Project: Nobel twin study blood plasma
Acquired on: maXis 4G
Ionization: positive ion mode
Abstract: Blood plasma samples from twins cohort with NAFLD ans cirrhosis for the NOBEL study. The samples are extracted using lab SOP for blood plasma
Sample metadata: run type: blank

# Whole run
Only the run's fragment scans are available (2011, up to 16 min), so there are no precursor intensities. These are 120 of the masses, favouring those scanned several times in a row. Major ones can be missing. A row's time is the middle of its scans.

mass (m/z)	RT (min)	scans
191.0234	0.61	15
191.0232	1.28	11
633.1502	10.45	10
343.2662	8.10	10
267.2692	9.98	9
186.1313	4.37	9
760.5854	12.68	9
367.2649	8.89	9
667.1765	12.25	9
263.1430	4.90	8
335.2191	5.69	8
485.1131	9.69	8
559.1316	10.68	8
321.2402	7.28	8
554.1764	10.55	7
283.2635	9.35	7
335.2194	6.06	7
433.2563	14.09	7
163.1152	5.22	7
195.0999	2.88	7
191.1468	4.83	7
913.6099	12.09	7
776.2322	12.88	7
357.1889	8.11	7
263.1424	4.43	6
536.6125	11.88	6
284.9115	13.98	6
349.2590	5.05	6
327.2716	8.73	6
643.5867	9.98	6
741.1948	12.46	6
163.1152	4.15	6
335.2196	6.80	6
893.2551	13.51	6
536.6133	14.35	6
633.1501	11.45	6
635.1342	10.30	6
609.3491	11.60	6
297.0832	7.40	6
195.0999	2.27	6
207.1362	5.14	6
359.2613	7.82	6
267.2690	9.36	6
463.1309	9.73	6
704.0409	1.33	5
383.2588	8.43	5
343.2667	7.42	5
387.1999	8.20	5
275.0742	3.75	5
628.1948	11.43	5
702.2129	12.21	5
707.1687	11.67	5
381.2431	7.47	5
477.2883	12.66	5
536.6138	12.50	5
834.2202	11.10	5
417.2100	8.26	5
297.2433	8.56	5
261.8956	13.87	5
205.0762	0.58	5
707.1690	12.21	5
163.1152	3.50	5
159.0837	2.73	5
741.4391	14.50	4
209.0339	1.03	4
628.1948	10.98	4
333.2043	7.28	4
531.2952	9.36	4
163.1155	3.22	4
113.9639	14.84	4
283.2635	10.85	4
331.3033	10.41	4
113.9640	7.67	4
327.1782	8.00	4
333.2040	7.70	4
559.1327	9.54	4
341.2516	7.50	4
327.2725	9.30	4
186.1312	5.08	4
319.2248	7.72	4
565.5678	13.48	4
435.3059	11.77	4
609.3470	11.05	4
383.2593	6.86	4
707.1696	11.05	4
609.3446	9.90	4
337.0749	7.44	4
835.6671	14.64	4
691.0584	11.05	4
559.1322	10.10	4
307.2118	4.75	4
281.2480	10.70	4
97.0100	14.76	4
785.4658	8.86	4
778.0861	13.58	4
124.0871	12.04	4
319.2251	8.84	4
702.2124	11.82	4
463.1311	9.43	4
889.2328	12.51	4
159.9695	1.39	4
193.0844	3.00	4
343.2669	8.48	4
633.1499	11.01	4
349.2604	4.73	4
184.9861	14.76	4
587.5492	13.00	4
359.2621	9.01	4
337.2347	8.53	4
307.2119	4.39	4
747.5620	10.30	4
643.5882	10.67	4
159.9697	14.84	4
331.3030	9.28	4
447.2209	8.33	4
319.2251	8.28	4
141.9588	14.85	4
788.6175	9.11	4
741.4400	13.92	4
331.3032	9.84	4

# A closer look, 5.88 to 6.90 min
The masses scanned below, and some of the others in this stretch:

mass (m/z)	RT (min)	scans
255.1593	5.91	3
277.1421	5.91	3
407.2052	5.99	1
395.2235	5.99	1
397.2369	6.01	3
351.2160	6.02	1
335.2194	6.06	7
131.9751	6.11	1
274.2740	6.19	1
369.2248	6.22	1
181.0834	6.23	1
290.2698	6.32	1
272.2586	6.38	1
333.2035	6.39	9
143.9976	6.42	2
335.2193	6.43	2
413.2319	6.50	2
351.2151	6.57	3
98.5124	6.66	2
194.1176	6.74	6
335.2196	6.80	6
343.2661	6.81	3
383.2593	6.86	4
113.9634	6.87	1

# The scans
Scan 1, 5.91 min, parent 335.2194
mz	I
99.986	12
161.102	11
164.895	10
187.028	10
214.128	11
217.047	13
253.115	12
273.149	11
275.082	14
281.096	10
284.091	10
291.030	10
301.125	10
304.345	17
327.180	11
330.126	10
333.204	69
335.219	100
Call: Ion formula probably C18H32NaO4+.

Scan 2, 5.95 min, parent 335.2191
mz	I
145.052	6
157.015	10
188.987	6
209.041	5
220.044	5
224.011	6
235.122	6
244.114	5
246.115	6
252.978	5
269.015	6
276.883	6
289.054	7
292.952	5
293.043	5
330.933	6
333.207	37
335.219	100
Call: Unassigned.

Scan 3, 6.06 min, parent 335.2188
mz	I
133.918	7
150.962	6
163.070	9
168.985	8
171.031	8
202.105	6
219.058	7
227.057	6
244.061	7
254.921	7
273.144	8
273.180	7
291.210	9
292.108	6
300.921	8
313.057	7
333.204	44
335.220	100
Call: Ion formula probably C18H32NaO4+.

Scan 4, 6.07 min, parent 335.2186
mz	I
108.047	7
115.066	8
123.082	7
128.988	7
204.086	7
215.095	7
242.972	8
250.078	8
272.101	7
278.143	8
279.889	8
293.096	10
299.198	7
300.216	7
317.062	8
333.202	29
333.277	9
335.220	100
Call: Ion formula probably C18H32NaO4+. This scan alone may not settle the call.

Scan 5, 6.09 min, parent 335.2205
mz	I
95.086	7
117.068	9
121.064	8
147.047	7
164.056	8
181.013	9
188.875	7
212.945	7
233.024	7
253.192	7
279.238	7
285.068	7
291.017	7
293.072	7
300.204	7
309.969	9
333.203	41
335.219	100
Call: Fragments with one fitting formula: 95.086 C7H11+.

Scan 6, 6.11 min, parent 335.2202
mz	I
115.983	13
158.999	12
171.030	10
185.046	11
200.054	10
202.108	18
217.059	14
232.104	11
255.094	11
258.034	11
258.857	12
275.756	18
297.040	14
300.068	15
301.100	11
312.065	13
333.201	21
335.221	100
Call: Ion formula probably C20H31O4+. This scan alone may not settle the call. Some main peaks are unassigned, so the spectrum may be mixed.

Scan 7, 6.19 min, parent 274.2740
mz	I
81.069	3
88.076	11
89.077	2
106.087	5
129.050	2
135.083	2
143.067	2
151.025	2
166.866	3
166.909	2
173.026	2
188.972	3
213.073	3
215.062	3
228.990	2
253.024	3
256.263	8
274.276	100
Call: The ion is C16H36NO2+.

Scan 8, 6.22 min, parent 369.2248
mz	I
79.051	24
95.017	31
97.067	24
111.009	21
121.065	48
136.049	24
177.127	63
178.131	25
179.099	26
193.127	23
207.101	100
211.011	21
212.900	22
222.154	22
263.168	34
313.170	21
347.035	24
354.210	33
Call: Fragments with one fitting formula: 121.065 C8H9O+.

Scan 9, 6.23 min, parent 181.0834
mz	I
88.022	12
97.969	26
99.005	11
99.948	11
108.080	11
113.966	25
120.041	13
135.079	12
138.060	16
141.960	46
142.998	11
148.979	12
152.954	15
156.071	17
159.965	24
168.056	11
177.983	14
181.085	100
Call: Precursor loses CH2O2 to 135.079. Fragments with one fitting formula: 108.080 C7H10N+.

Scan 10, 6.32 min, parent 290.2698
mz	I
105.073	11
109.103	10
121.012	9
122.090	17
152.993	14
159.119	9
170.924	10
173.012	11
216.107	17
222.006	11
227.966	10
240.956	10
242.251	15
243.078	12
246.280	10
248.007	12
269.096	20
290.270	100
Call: Ion formula probably C16H36NO3+. This scan alone may not settle the call. Some main peaks are unassigned, so the spectrum may be mixed.

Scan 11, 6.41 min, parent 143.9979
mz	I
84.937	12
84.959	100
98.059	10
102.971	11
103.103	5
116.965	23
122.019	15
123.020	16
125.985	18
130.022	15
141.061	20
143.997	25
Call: Ion formula probably C3H8Cl2NO+. Another ion of the same compound would help confirm this. Some main peaks are unassigned, so the spectrum may be mixed.

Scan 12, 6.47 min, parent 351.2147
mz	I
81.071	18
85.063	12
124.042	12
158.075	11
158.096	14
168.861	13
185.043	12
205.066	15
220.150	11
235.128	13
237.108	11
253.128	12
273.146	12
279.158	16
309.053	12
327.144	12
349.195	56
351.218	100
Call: Fragments with one fitting formula: 158.096 C11H12N+.

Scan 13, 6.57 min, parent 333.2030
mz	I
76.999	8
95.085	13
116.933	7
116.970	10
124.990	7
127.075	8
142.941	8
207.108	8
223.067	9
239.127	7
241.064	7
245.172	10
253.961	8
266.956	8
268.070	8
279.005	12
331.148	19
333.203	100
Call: Fragments with one fitting formula: 127.075 C7H11O2+, 95.085 C7H11+.

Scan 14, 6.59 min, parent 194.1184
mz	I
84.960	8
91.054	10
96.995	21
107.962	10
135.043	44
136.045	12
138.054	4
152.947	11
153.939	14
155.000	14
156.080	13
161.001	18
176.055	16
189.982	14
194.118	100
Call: The ion is C11H16NO2+. This scan alone may not settle the call.

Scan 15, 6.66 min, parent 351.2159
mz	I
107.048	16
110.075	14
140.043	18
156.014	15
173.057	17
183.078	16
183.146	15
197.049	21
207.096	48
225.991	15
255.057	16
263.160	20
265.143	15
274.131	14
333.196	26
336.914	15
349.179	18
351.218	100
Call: No confident match or formula.

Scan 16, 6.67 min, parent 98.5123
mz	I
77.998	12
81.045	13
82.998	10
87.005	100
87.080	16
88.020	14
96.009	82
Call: No confident match or formula.

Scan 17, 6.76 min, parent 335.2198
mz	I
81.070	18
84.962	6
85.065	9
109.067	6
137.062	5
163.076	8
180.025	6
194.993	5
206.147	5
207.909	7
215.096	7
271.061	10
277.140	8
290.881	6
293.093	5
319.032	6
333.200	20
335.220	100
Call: Fragments with one fitting formula: 81.070 C6H9+.

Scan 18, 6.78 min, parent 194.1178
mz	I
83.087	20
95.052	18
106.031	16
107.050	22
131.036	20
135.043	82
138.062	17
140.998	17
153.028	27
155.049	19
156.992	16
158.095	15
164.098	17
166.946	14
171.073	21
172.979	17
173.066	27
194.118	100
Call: The ion is C11H16NO2+. Some main peaks are unassigned, so the spectrum may be mixed.

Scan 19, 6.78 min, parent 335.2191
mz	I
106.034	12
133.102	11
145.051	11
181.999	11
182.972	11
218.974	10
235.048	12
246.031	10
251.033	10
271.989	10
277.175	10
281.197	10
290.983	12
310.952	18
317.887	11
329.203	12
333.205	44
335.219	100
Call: Ion formula probably C18H32NaO4+.

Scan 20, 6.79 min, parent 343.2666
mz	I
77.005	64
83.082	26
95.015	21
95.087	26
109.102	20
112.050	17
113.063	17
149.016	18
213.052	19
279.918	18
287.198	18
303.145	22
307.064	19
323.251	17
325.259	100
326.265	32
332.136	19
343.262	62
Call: Fragments with one fitting formula: 112.050 C4H6N3O+, 109.102 C8H13+.

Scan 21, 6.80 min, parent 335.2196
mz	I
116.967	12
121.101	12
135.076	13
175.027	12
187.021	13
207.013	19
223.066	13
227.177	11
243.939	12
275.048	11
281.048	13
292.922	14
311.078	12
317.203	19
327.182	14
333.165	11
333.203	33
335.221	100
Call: Ion formula probably C18H32NaO4+.

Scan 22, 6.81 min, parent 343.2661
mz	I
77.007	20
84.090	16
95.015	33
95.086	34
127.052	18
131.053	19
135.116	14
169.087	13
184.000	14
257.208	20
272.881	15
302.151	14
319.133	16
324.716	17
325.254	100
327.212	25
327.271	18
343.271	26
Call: Precursor loses H2O to 325.254. Fragments with one fitting formula: 135.116 C10H15+, 95.086 C7H11+. Ranked ion formulas (unconfirmed): C20H39O2S+ 0.20.

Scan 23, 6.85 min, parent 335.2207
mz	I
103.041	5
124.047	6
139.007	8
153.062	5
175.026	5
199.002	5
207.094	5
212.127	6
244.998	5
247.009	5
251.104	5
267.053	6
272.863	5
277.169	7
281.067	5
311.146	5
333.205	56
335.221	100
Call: Ion formula probably C20H31O4+. This scan alone may not settle the call.

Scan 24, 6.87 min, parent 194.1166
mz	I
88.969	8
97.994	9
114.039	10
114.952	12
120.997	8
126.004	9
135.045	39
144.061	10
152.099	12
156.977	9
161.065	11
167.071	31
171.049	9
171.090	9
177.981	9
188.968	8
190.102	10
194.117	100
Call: Ion formula probably C11H16NO2+. This scan alone may not settle the call.

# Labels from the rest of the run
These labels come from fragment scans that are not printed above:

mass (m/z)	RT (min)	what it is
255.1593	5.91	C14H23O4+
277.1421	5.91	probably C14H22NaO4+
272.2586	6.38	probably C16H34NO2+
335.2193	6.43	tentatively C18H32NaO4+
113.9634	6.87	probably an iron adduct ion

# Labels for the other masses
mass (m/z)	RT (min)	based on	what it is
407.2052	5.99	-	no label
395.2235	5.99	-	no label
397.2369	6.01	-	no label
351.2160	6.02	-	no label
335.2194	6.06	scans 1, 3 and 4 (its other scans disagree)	tentatively C18H32NaO4+
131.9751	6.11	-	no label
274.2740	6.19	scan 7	probably C16H36NO2+
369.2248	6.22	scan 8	no label
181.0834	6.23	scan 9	no label
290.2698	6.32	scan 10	tentatively C16H36NO3+ (the spectrum may be mixed)
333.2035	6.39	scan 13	no label
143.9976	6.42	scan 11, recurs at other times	tentatively C3H8Cl2NO+ (the spectrum may be mixed) (perhaps background, or a peak's tail)
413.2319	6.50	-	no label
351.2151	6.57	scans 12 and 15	no label
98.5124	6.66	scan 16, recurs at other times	no label (perhaps background, or a peak's tail)
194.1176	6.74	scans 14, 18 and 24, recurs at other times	probably C11H16NO2+ (perhaps background, or a peak's tail)
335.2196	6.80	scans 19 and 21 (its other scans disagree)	tentatively C18H32NaO4+
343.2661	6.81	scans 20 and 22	no label
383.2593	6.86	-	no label